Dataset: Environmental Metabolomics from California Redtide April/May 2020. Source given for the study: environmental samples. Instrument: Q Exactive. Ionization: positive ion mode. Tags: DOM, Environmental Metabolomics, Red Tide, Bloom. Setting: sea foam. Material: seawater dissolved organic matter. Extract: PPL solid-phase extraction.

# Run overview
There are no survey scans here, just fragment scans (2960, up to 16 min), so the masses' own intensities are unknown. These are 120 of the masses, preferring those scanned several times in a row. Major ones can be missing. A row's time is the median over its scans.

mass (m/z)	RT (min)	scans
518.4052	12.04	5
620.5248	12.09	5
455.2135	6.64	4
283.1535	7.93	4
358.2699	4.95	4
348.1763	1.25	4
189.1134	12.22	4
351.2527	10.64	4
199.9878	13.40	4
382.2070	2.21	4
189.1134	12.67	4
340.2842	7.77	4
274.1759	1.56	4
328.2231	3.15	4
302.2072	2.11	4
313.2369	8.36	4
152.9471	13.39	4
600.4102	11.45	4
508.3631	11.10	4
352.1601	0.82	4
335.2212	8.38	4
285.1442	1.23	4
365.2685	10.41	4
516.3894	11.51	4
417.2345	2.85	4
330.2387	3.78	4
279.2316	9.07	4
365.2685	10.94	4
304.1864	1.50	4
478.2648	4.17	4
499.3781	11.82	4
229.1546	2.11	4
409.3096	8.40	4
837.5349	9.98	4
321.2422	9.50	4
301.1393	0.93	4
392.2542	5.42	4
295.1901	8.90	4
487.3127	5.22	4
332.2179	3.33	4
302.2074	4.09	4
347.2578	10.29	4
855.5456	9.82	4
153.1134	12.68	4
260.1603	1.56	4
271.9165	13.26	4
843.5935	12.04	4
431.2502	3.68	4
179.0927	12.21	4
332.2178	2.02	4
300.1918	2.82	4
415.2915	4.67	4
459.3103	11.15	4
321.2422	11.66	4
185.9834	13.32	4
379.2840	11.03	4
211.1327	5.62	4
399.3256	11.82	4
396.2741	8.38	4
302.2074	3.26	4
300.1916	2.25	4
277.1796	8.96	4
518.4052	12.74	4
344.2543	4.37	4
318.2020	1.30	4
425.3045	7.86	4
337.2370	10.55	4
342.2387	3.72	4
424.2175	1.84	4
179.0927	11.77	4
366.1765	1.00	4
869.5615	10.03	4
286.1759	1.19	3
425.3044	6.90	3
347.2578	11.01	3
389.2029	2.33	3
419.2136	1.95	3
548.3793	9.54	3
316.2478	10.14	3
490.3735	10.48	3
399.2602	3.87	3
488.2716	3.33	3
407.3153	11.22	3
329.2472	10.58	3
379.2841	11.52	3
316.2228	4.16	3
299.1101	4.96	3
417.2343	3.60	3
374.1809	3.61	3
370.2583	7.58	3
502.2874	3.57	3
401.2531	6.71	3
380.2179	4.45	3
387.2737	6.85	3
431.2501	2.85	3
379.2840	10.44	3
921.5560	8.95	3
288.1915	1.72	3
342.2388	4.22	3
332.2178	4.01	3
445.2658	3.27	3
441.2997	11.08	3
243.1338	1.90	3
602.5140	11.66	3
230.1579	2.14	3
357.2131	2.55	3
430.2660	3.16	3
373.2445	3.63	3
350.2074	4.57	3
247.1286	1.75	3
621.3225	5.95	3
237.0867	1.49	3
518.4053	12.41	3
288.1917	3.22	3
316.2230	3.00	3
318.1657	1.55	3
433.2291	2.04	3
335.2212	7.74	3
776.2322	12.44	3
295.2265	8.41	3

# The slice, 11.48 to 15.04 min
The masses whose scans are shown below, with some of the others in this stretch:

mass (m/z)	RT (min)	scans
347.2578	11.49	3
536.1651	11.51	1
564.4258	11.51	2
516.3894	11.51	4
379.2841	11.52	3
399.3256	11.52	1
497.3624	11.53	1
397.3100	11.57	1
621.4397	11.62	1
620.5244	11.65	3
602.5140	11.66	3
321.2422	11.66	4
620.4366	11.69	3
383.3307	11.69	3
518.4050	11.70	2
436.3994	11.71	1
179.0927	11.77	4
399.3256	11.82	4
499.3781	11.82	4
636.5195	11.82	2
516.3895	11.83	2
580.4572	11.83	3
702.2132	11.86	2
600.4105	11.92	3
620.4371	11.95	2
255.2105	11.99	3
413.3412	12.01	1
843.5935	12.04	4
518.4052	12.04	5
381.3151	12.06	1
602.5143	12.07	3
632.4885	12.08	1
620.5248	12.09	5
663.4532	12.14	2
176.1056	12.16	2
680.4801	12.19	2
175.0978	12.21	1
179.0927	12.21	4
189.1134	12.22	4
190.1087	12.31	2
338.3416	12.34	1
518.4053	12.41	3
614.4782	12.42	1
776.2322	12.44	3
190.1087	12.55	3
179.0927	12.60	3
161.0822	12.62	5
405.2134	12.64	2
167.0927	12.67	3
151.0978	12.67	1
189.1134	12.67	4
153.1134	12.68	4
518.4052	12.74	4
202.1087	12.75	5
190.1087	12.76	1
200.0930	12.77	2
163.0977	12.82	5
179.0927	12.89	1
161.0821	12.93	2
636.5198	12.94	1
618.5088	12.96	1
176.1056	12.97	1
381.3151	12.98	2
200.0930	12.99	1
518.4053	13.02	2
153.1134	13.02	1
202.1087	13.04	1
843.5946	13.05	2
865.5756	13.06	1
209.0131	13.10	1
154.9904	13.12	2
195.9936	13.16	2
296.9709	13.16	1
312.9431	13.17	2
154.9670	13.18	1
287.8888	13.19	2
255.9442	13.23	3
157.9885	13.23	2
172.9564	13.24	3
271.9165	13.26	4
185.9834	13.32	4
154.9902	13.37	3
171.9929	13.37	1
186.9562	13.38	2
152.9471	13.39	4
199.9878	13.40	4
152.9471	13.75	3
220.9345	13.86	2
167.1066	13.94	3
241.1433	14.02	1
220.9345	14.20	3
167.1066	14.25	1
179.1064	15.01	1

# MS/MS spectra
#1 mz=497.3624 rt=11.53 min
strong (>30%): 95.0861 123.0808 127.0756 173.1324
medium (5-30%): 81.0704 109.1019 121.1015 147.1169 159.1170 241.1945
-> Composition C32H49O4+; not identified further.
Fragment ions: 81.0704 = C6H9+; 95.0861 = C7H11+; 109.1019 = C8H13+; 127.0756 = C7H11O2+; 159.1170 = C12H15+; 173.1324 = C13H17+; 241.1945 = C18H25+

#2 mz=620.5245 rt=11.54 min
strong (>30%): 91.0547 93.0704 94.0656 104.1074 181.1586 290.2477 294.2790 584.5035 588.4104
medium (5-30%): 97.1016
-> Tentatively the lipid Cer 38:4;O4 (C38H69NO5, [M+H]+).
Fragment ions: 91.0547 = C7H7+; 93.0704 = C7H9+; 94.0656 = C6H8N+; 97.1016 = C7H13+; 104.1074 = C5H14NO+; 181.1586 = C12H21O+; 290.2477 = C19H32NO+; 294.2790 = C19H36NO+; 584.5035 = C38H66NO3+ loss of 2 H2O

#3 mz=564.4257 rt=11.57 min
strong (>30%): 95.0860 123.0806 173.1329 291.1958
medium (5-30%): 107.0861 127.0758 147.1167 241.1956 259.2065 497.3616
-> Composition C33H58NO6+; not identified further.
Fragment ions: 95.0860 = C7H11+; 107.0861 = C8H11+; 127.0758 = C7H11O2+; 173.1329 = C13H17+; 241.1956 = C18H25+; 259.2065 = C18H27O+; 291.1958 = C18H27O3+; 497.3616 = C32H49O4+

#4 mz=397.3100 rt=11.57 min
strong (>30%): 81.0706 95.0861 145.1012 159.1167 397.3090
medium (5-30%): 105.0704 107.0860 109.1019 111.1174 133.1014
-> Composition C27H41O2+; not identified further.
Ranked candidates for C27H44O4 [M+H-2H2O]+: 3beta,7alpha-Dihydroxy-5-cholestenoate, CC(CCCC(C)C1CCC2C3C(O)C=C4CC(O)CCC4(C)C3CCC12C)C(=O)O, p=0.14; none of these, p=0.86
Fragment ions: 81.0706 = C6H9+; 95.0861 = C7H11+; 105.0704 = C8H9+; 107.0860 = C8H11+; 109.1019 = C8H13+; 111.1174 = C8H15+; 159.1167 = C12H15+; 397.3090 = C27H41O2+ (precursor)

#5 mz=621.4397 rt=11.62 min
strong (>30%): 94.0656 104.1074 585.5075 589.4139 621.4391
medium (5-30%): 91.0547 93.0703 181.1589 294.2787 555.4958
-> Mass differences fit CH4O to 589.4139. Small ions: 104.1074 C5H14NO+, 94.0656 C6H8N+, 93.0703 C7H9+, 91.0547 C7H7+. Commonly read as 104.1074 (choline), 91.0547 (benzyl or tropylium), though other structures fit.

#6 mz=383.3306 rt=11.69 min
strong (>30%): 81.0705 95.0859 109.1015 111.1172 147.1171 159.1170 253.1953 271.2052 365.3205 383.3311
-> Composition C27H43O+; not identified further. Likely class: Steroids and steroid derivatives.
Ranked candidates: 7-dehydrodesmosterol, CC(C)=CCCC(C)C1CCC2C3=CC=C4CC(O)CCC4(C)C3CCC21C as [M+H]+, p=0.10; 7alpha,25-dihydroxycholesterol, CC(CCCC(C)(C)O)C1CCC2C3C(O)C=C4CC(O)CCC4(C)C3CCC12C as [M+H-2H2O]+, p=0.06; none of these, p=0.84
Fragment ions: 81.0705 = C6H9+; 95.0859 = C7H11+; 109.1015 = C8H13+; 111.1172 = C8H15+; 159.1170 = C12H15+; 253.1953 = C19H25+; 271.2052 = C19H27O+; 365.3205 = C27H41+ loss of H2O; 383.3311 = C27H43O+ (precursor)

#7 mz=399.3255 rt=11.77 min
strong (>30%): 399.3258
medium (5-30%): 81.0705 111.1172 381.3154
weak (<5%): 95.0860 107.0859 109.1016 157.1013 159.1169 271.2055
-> Composition C27H43O2+; not identified further.
Ranked candidates for C27H46O4 [M+H-2H2O]+: CC(CCCC(C)(C)O)C1CCC2C3CC(=O)C4(O)CC(O)CCC4(C)C3CCC12C, p=0.06; CC(CCCC(C)(C)O)C1CCC2C3CC(=O)C4C(O)C(O)CCC4(C)C3CCC12C, p=0.05; none of these, p=0.89
Fragment ions: 81.0705 = C6H9+; 95.0860 = C7H11+; 107.0859 = C8H11+; 109.1016 = C8H13+; 111.1172 = C8H15+; 157.1013 = C12H13+; 159.1169 = C12H15+; 271.2055 = C19H27O+; 381.3154 = C27H41O+ loss of H2O; 399.3258 = C27H43O2+ (precursor)

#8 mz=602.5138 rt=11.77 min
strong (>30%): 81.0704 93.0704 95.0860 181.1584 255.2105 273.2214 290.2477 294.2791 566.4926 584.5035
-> This mass peaks at the same time as that of scan 2, and together they fit one molecule, C38H69NO5, as [M+H]+ there and [M+H-H2O]+ here. So this ion is probably C38H68NO4+.
Fragment ions: 81.0704 = C6H9+; 93.0704 = C7H9+; 95.0860 = C7H11+; 181.1584 = C12H21O+; 255.2105 = C19H27+; 273.2214 = C19H29O+; 290.2477 = C19H32NO+; 294.2791 = C19H36NO+; 566.4926 = C38H64NO2+ loss of 2 H2O; 584.5035 = C38H66NO3+ loss of H2O

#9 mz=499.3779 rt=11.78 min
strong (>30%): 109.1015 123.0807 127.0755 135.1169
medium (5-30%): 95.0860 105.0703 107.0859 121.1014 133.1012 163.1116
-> Composition C32H51O4+; not identified further.
Fragment ions: 95.0860 = C7H11+; 105.0703 = C8H9+; 107.0859 = C8H11+; 109.1015 = C8H13+; 127.0755 = C7H11O2+; 135.1169 = C10H15+; 163.1116 = C11H15O+

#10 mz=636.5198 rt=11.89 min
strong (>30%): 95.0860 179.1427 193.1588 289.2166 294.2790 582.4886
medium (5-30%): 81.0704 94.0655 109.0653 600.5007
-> Composition C38H70NO6+; not identified further.
Fragment ions: 81.0704 = C6H9+; 94.0655 = C6H8N+; 95.0860 = C7H11+; 109.0653 = C7H9O+; 179.1427 = C12H19O+; 193.1588 = C13H21O+; 289.2166 = C19H29O2+; 294.2790 = C19H36NO+; 582.4886 = C38H64NO3+ loss of 3 H2O; 600.5007 = C38H66NO4+ loss of 2 H2O

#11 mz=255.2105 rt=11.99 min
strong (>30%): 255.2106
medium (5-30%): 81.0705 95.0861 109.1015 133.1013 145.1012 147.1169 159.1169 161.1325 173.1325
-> Composition C19H27+; not identified further.
Fragment ions: 81.0705 = C6H9+; 95.0861 = C7H11+; 109.1015 = C8H13+; 159.1169 = C12H15+ loss of C7H12; 161.1325 = C12H17+ loss of C7H10; 173.1325 = C13H17+ loss of C6H10; 255.2106 = C19H27+ (precursor)

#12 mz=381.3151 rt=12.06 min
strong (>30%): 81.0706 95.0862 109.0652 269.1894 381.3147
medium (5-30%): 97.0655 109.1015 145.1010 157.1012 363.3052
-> Composition C27H41O+; not identified further.
Fragment ions: 81.0706 = C6H9+; 95.0862 = C7H11+; 97.0655 = C6H9O+; 109.0652 = C7H9O+; 109.1015 = C8H13+; 157.1012 = C12H13+; 269.1894 = C19H25O+; 363.3052 = C27H39+ loss of H2O; 381.3147 = C27H41O+ (precursor)

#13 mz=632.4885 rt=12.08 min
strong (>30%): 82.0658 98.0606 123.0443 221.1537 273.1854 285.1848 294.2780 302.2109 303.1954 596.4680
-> Composition C38H66NO6+; not identified further.
Fragment ions: 82.0658 = C5H8N+; 98.0606 = C5H8NO+; 123.0443 = C7H7O2+; 221.1537 = C14H21O2+; 273.1854 = C18H25O2+; 285.1848 = C19H25O2+; 302.2109 = C19H28NO2+; 303.1954 = C19H27O3+; 596.4680 = C38H62NO4+ loss of 2 H2O

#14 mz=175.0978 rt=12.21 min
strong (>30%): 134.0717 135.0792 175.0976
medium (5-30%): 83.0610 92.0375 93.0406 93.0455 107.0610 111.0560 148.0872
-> Composition C9H11N4+; not identified further.
Fragment ions: 83.0610 = C4H7N2+ loss of C5H4N2; 93.0455 = C5H5N2+ loss of C4H6N2; 107.0610 = C6H7N2+ loss of C3H4N2; 134.0717 = C7H8N3+ loss of C2H3N; 135.0792 = C7H9N3+•; 148.0872 = C8H10N3+ loss of HCN; 175.0976 = C9H11N4+ (precursor)

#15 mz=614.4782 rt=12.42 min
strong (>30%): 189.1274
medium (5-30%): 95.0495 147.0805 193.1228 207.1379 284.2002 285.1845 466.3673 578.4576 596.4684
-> Best ion formula, uncertain: C38H64NO5+.
Fragment ions: 95.0495 = C6H7O+; 147.0805 = C10H11O+; 189.1274 = C13H17O+; 193.1228 = C12H17O2+; 207.1379 = C13H19O2+; 284.2002 = C19H26NO+; 285.1845 = C19H25O2+; 466.3673 = C31H48NO2+; 578.4576 = C38H60NO3+ loss of 2 H2O; 596.4684 = C38H62NO4+ loss of H2O

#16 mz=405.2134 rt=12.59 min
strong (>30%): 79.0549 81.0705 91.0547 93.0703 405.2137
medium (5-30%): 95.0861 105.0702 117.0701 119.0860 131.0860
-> Small ions: 119.0860 C9H11+, 117.0701 C9H9+, 105.0702 C8H9+, 95.0861 C7H11+, 93.0703 C7H9+, 91.0547 C7H7+, 81.0705 C6H9+, 79.0549 C6H7+. Commonly read as 91.0547 (benzyl or tropylium), though other structures fit.

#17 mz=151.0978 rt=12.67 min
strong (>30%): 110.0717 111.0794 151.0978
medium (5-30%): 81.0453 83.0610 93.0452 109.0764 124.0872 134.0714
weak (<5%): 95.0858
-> Composition C7H11N4+; not identified further.
Fragment ions: 81.0453 = C4H5N2+ loss of C3H6N2; 83.0610 = C4H7N2+ loss of C3H4N2; 93.0452 = C5H5N2+ loss of C2H6N2; 109.0764 = C6H9N2+ loss of CH2N2; 110.0717 = C5H8N3+ loss of C2H3N; 124.0872 = C6H10N3+ loss of HCN; 134.0714 = C7H8N3+ loss of NH3; 151.0978 = C7H11N4+ (precursor)

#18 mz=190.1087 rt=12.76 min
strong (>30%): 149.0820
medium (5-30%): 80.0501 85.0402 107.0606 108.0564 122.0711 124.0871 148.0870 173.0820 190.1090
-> Composition C9H12N5+; not identified further.
Fragment ions: 80.0501 = C5H6N+; 107.0606 = C6H7N2+ loss of C3H5N3; 108.0564 = C5H6N3+ loss of C4H6N2; 122.0711 = C6H8N3+ loss of C3H4N2; 124.0871 = C6H10N3+ loss of C3H2N2; 148.0870 = C8H10N3+ loss of CH2N2; 149.0820 = C7H9N4+ loss of C2H3N; 173.0820 = C9H9N4+ loss of NH3; 190.1090 = C9H12N5+ (precursor)

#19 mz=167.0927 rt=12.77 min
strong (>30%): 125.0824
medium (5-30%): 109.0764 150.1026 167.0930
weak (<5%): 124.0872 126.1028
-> Likely formula C7H10N4O ([M+H]+, ion C7H11N4O+). Likely class: Organonitrogen compounds.
Ranked candidates for C7H10N4O [M+H]+: CC(=O)Nc1nc(C)nc(C)n1 (in silico), p=0.06; CC(=O)Nc1nnc(C)c(C)n1 (in silico), p=0.05; N-[6-(methylamino)pyrimidin-4-yl]acetamide, CNc1cc(NC(C)=O)ncn1, p=0.04; none of these, p=0.85
Fragment ions: 109.0764 = C6H9N2+ loss of CH2N2O; 124.0872 = C6H10N3+ loss of HNCO; 125.0824 = C5H9N4+ loss of C2H2O; 167.0930 = C7H11N4O+ (precursor)

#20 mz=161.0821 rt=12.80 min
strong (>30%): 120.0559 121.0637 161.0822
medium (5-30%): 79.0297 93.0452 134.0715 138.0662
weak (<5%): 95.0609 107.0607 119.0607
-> Composition C8H9N4+; not identified further.
Fragment ions: 79.0297 = C4H3N2+ loss of C4H6N2; 93.0452 = C5H5N2+ loss of C3H4N2; 95.0609 = C5H7N2+ loss of C3H2N2; 107.0607 = C6H7N2+ loss of C2H2N2; 119.0607 = C7H7N2+ loss of CH2N2; 120.0559 = C6H6N3+ loss of C2H3N; 121.0637 = C6H7N3+•; 134.0715 = C7H8N3+ loss of HCN; 161.0822 = C8H9N4+ (precursor)

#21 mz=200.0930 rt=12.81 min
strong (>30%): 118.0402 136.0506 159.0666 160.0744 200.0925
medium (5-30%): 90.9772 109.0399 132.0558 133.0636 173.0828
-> Composition C10H10N5+; not identified further.
Fragment ions: 118.0402 = C6H4N3+ loss of C4H6N2; 132.0558 = C7H6N3+ loss of C3H4N2; 133.0636 = C7H7N3+•; 159.0666 = C8H7N4+ loss of C2H3N; 160.0744 = C8H8N4+•; 173.0828 = C9H9N4+ loss of HCN; 200.0925 = C10H10N5+ (precursor)

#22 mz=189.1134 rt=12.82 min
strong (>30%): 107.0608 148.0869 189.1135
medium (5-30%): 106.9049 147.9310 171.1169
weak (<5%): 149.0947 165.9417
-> Composition C10H13N4+; not identified further.
Fragment ions: 107.0608 = C6H7N2+ loss of C4H6N2; 148.0869 = C8H10N3+ loss of C2H3N; 189.1135 = C10H13N4+ (precursor)

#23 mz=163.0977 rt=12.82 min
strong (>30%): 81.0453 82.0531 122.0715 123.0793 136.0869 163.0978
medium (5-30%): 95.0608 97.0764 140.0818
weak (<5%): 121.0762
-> Composition C8H11N4+; not identified further.
Fragment ions: 81.0453 = C4H5N2+ loss of C4H6N2; 95.0608 = C5H7N2+ loss of C3H4N2; 97.0764 = C5H9N2+ loss of C3H2N2; 121.0762 = C7H9N2+ loss of CH2N2; 122.0715 = C6H8N3+ loss of C2H3N; 136.0869 = C7H10N3+ loss of HCN; 163.0978 = C8H11N4+ (precursor)

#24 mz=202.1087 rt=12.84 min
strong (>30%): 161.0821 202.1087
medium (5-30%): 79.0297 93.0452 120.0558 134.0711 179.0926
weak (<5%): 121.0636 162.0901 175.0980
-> Composition C10H12N5+; not identified further.
Fragment ions: 79.0297 = C4H3N2+; 93.0452 = C5H5N2+; 120.0558 = C6H6N3+ loss of C4H6N2; 134.0711 = C7H8N3+ loss of C3H4N2; 161.0821 = C8H9N4+ loss of C2H3N; 202.1087 = C10H12N5+ (precursor)

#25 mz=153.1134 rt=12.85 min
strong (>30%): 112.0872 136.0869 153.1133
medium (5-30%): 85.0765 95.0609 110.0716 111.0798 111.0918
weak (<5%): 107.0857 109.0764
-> Composition C7H13N4+; not identified further.
Fragment ions: 85.0765 = C4H9N2+ loss of C3H4N2; 95.0609 = C5H7N2+ loss of C2H6N2; 109.0764 = C6H9N2+ loss of CH4N2; 110.0716 = C5H8N3+ loss of C2H5N; 111.0918 = C6H11N2+ loss of CH2N2; 112.0872 = C5H10N3+ loss of C2H3N; 136.0869 = C7H10N3+ loss of NH3; 153.1133 = C7H13N4+ (precursor)

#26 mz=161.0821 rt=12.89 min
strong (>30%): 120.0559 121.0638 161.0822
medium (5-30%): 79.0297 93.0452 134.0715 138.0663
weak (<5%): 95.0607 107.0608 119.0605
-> Composition C8H9N4+; not identified further.
Fragment ions: 79.0297 = C4H3N2+ loss of C4H6N2; 93.0452 = C5H5N2+ loss of C3H4N2; 95.0607 = C5H7N2+ loss of C3H2N2; 107.0608 = C6H7N2+ loss of C2H2N2; 119.0605 = C7H7N2+ loss of CH2N2; 120.0559 = C6H6N3+ loss of C2H3N; 121.0638 = C6H7N3+•; 134.0715 = C7H8N3+ loss of HCN; 161.0822 = C8H9N4+ (precursor)

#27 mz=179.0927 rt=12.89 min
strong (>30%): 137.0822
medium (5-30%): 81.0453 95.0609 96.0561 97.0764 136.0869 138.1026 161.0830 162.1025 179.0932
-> Composition C8H11N4O+; not identified further.
Fragment ions: 81.0453 = C4H5N2+ loss of C4H6N2O; 95.0609 = C5H7N2+ loss of C3H4N2O; 96.0561 = C4H6N3+ loss of C4H5NO; 97.0764 = C5H9N2+ loss of C3H2N2O; 136.0869 = C7H10N3+ loss of HNCO; 137.0822 = C6H9N4+ loss of C2H2O; 161.0830 = C8H9N4+ loss of H2O; 179.0932 = C8H11N4O+ (precursor)

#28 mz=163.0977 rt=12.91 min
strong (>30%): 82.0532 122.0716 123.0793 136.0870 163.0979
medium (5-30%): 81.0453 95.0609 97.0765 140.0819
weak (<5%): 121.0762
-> Composition C8H11N4+; not identified further.
Fragment ions: 81.0453 = C4H5N2+ loss of C4H6N2; 95.0609 = C5H7N2+ loss of C3H4N2; 97.0765 = C5H9N2+ loss of C3H2N2; 121.0762 = C7H9N2+ loss of CH2N2; 122.0716 = C6H8N3+ loss of C2H3N; 136.0870 = C7H10N3+ loss of HCN; 163.0979 = C8H11N4+ (precursor)

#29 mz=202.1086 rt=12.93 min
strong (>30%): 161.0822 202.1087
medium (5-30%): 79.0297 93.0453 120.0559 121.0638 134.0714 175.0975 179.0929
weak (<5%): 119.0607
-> Composition C10H12N5+; not identified further.
Fragment ions: 79.0297 = C4H3N2+; 93.0453 = C5H5N2+; 120.0559 = C6H6N3+ loss of C4H6N2; 134.0714 = C7H8N3+ loss of C3H4N2; 161.0822 = C8H9N4+ loss of C2H3N; 175.0975 = C9H11N4+ loss of HCN; 202.1087 = C10H12N5+ (precursor)

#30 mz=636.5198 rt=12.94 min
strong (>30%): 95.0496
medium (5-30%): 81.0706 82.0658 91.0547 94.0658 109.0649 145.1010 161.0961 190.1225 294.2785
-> Formula only (level 4): ion C38H70NO6+; adduct uncertain.
Fragment ions: 81.0706 = C6H9+; 82.0658 = C5H8N+; 91.0547 = C7H7+; 94.0658 = C6H8N+; 95.0496 = C6H7O+; 109.0649 = C7H9O+; 161.0961 = C11H13O+; 190.1225 = C12H16NO+; 294.2785 = C19H36NO+

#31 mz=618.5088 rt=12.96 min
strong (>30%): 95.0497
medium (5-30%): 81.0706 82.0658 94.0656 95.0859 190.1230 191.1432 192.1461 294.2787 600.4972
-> Best ion formula, uncertain: C38H68NO5+.
Fragment ions: 81.0706 = C6H9+; 82.0658 = C5H8N+; 94.0656 = C6H8N+; 95.0497 = C6H7O+; 95.0859 = C7H11+; 190.1230 = C12H16NO+; 191.1432 = C13H19O+; 294.2787 = C19H36NO+; 600.4972 = C38H66NO4+ loss of H2O

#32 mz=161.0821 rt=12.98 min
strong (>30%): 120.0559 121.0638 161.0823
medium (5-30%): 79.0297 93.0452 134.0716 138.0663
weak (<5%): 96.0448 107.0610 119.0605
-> Composition C8H9N4+; not identified further.
Fragment ions: 79.0297 = C4H3N2+ loss of C4H6N2; 93.0452 = C5H5N2+ loss of C3H4N2; 107.0610 = C6H7N2+ loss of C2H2N2; 119.0605 = C7H7N2+ loss of CH2N2; 120.0559 = C6H6N3+ loss of C2H3N; 121.0638 = C6H7N3+•; 134.0716 = C7H8N3+ loss of HCN; 161.0823 = C8H9N4+ (precursor)

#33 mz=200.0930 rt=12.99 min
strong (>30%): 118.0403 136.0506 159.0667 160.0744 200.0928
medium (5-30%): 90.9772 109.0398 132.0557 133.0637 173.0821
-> Composition C10H10N5+; not identified further.
Fragment ions: 118.0403 = C6H4N3+ loss of C4H6N2; 132.0557 = C7H6N3+ loss of C3H4N2; 133.0637 = C7H7N3+•; 159.0667 = C8H7N4+ loss of C2H3N; 160.0744 = C8H8N4+•; 173.0821 = C9H9N4+ loss of HCN; 200.0928 = C10H10N5+ (precursor)

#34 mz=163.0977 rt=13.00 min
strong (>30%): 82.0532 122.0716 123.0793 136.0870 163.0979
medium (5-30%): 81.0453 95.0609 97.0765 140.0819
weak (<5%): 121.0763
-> Composition C8H11N4+; not identified further.
Fragment ions: 81.0453 = C4H5N2+ loss of C4H6N2; 95.0609 = C5H7N2+ loss of C3H4N2; 97.0765 = C5H9N2+ loss of C3H2N2; 121.0763 = C7H9N2+ loss of CH2N2; 122.0716 = C6H8N3+ loss of C2H3N; 136.0870 = C7H10N3+ loss of HCN; 163.0979 = C8H11N4+ (precursor)

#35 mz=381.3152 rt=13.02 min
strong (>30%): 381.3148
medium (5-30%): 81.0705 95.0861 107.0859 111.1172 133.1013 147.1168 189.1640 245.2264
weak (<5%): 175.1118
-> Composition C27H41O+; not identified further.
Fragment ions: 81.0705 = C6H9+; 95.0861 = C7H11+; 107.0859 = C8H11+; 111.1172 = C8H15+; 175.1118 = C12H15O+; 189.1640 = C14H21+; 245.2264 = C18H29+; 381.3148 = C27H41O+ (precursor)

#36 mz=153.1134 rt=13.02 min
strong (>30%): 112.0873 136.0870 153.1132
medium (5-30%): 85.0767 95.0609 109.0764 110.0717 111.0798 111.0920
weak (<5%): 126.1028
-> Composition C7H13N4+; not identified further.
Fragment ions: 85.0767 = C4H9N2+ loss of C3H4N2; 95.0609 = C5H7N2+ loss of C2H6N2; 109.0764 = C6H9N2+ loss of CH4N2; 110.0717 = C5H8N3+ loss of C2H5N; 111.0920 = C6H11N2+ loss of CH2N2; 112.0873 = C5H10N3+ loss of C2H3N; 136.0870 = C7H10N3+ loss of NH3; 153.1132 = C7H13N4+ (precursor)

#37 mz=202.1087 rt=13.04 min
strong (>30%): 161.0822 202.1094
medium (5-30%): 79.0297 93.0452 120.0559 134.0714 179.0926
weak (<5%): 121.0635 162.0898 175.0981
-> Composition C10H12N5+; not identified further.
Fragment ions: 79.0297 = C4H3N2+; 93.0452 = C5H5N2+; 120.0559 = C6H6N3+ loss of C4H6N2; 134.0714 = C7H8N3+ loss of C3H4N2; 161.0822 = C8H9N4+ loss of C2H3N; 175.0981 = C9H11N4+ loss of HCN; 202.1094 = C10H12N5+ (precursor)

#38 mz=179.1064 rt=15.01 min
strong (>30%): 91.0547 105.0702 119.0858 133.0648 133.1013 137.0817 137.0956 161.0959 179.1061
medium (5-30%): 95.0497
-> Composition C11H15O2+; not identified further.
Fragment ions: 91.0547 = C7H7+ loss of C4H8O2; 95.0497 = C6H7O+ loss of C5H8O; 105.0702 = C8H9+ loss of C3H6O2; 119.0858 = C9H11+ loss of C2H4O2; 133.0648 = C9H9O+ loss of C2H6O; 137.0956 = C9H13O+ loss of C2H2O; 161.0959 = C11H13O+ loss of H2O; 179.1061 = C11H15O2+ (precursor)

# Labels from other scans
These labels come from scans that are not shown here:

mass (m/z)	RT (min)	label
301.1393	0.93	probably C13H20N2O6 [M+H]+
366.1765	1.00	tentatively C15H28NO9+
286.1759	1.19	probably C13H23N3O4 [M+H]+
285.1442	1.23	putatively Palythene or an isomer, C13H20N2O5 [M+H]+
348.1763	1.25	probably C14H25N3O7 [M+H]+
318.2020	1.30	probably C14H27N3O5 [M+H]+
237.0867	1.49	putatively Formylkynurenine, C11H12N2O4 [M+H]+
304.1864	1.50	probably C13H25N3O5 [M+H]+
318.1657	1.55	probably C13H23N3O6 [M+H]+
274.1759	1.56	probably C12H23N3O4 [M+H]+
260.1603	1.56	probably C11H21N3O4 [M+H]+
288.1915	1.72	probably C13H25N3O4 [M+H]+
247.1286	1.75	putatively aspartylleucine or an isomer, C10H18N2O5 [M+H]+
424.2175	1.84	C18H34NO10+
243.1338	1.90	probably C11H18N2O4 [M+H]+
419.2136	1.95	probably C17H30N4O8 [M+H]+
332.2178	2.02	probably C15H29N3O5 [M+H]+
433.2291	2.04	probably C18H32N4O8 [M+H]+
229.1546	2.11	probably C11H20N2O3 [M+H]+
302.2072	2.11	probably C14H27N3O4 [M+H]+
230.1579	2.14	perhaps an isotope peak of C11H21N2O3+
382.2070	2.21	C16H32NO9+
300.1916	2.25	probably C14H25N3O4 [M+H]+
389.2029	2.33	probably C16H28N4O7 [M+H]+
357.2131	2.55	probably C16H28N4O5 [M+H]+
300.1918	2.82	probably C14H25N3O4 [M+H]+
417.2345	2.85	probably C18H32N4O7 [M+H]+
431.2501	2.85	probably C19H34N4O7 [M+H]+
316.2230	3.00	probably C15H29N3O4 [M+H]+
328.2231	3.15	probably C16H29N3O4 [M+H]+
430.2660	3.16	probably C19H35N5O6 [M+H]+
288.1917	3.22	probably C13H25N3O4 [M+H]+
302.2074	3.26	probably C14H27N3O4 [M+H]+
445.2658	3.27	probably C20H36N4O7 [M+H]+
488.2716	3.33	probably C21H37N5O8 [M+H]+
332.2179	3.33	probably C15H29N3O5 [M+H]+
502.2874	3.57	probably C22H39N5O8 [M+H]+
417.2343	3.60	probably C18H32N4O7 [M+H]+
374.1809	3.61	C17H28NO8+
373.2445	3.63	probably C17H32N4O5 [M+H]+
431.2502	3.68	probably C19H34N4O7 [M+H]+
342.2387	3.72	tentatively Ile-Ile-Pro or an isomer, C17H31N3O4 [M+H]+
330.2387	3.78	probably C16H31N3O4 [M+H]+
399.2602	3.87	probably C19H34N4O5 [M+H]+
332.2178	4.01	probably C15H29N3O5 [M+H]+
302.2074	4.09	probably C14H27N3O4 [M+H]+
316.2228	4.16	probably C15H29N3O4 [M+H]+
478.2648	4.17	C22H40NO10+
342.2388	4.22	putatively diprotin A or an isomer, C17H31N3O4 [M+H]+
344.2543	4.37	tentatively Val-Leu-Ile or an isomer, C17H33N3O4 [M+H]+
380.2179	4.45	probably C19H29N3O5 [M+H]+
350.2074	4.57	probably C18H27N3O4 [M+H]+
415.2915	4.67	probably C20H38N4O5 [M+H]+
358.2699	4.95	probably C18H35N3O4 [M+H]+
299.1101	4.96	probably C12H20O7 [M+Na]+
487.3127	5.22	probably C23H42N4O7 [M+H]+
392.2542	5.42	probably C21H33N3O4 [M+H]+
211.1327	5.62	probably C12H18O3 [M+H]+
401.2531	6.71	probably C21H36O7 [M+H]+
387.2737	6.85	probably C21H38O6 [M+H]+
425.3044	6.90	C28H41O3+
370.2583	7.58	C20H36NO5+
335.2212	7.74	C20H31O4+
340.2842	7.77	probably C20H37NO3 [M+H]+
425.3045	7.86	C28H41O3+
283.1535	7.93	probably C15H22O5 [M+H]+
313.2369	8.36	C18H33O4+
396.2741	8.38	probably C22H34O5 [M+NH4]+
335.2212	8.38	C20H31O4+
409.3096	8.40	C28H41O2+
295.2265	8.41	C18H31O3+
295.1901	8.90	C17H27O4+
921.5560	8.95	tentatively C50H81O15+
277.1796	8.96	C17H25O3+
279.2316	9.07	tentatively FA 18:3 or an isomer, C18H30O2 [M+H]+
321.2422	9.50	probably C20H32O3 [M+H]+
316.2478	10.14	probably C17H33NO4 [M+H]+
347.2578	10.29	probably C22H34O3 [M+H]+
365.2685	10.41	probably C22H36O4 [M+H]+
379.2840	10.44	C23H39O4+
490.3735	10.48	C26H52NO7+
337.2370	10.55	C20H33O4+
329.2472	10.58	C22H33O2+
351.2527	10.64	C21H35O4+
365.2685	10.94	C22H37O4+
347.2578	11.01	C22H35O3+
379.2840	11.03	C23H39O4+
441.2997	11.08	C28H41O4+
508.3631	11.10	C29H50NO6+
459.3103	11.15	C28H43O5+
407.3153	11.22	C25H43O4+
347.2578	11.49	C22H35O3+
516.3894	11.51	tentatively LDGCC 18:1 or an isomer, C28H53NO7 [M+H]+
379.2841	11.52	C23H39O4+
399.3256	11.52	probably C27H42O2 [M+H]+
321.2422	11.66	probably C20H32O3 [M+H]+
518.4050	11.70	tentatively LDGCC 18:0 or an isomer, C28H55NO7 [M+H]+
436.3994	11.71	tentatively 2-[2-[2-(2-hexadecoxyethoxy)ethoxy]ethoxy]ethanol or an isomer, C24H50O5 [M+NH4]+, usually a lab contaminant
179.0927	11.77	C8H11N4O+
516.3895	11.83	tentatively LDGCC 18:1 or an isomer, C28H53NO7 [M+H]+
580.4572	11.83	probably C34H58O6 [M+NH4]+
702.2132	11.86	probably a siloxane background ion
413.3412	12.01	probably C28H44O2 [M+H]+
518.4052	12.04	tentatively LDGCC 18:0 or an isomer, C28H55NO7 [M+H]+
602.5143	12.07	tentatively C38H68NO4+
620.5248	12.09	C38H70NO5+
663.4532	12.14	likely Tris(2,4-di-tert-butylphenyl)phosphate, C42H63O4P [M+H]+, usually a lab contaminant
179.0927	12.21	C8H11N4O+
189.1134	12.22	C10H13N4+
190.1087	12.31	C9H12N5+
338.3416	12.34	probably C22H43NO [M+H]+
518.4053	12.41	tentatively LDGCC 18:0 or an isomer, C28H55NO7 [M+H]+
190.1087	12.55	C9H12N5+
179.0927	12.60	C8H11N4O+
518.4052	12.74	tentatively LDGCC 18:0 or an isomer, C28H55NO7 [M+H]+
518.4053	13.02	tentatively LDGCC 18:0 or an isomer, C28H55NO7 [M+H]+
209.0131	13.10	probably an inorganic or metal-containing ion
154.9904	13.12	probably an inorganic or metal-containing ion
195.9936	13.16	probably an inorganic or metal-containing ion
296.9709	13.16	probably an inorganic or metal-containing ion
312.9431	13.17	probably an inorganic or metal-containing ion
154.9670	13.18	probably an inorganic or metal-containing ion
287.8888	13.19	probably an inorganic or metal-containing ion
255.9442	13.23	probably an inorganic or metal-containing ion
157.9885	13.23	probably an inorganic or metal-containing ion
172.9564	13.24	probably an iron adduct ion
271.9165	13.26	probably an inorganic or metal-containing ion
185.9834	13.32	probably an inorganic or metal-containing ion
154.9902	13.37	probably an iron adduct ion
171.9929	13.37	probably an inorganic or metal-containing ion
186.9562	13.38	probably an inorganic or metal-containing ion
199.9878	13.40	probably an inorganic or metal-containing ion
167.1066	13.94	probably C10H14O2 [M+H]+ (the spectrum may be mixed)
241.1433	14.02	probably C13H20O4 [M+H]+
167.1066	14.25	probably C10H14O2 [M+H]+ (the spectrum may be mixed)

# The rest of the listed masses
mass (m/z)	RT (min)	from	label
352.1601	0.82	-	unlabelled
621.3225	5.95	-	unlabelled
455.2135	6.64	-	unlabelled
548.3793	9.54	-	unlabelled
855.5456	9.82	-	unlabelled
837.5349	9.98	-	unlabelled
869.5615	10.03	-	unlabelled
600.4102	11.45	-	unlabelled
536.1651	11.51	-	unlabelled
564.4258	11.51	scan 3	C33H58NO6+
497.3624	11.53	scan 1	C32H49O4+
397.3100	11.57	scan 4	C27H41O2+
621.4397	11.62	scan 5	unlabelled
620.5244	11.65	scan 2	tentatively Cer 38:4;O4, C38H69NO5 [M+H]+
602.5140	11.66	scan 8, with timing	probably [M+H-H2O]+ of the molecule that gives 620.5244 (tentatively Cer 38:4;O4)
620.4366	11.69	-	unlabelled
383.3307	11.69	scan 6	C27H43O+
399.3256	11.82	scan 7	C27H43O2+
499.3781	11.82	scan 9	C32H51O4+
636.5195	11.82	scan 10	C38H70NO6+
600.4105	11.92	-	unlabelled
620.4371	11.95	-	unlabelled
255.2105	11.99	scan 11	C19H27+
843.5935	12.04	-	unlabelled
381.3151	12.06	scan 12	C27H41O+
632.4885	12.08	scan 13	C38H66NO6+
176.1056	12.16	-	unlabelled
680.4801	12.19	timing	probably [M+NH4]+ of the molecule that gives 663.4532 (likely Tris(2,4-di-tert-butylphenyl)phosphate), usually a lab contaminant
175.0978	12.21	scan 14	C9H11N4+
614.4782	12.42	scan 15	tentatively C38H64NO5+
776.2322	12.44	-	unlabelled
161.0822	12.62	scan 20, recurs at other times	C8H9N4+ (perhaps background, or a peak's tail)
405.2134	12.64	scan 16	unlabelled
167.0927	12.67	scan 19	probably C7H10N4O [M+H]+
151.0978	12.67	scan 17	C7H11N4+
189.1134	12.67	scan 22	C10H13N4+
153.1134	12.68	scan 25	C7H13N4+
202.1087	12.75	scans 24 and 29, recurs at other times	C10H12N5+ (perhaps background, or a peak's tail)
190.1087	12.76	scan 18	C9H12N5+
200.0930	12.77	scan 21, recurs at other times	C10H10N5+ (perhaps background, or a peak's tail)
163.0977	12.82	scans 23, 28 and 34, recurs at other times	C8H11N4+ (perhaps background, or a peak's tail)
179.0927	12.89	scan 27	C8H11N4O+
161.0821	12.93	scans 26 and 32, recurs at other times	C8H9N4+ (perhaps background, or a peak's tail)
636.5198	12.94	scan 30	C38H70NO6+
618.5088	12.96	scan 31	tentatively C38H68NO5+
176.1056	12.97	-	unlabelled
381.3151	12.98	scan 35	C27H41O+
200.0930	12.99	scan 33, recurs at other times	C10H10N5+ (perhaps background, or a peak's tail)
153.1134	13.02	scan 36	C7H13N4+
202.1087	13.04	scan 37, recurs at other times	C10H12N5+ (perhaps background, or a peak's tail)
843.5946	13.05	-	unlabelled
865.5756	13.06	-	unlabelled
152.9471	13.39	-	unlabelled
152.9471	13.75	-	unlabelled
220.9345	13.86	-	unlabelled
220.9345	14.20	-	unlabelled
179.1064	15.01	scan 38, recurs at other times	C11H15O2+ (perhaps background, or a peak's tail)

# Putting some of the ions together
- At 11.65 min, 2 masses probably come from one molecule, tentatively Cer 38:4;O4 (C38H69NO5): 620.5244 [M+H]+ and 602.5140 [M+H-H2O]+.
- At 12.14 min, 2 masses probably come from one molecule, likely Tris(2,4-di-tert-butylphenyl)phosphate (C42H63O4P), usually a lab contaminant: 663.4532 [M+H]+ and 680.4801 [M+NH4]+.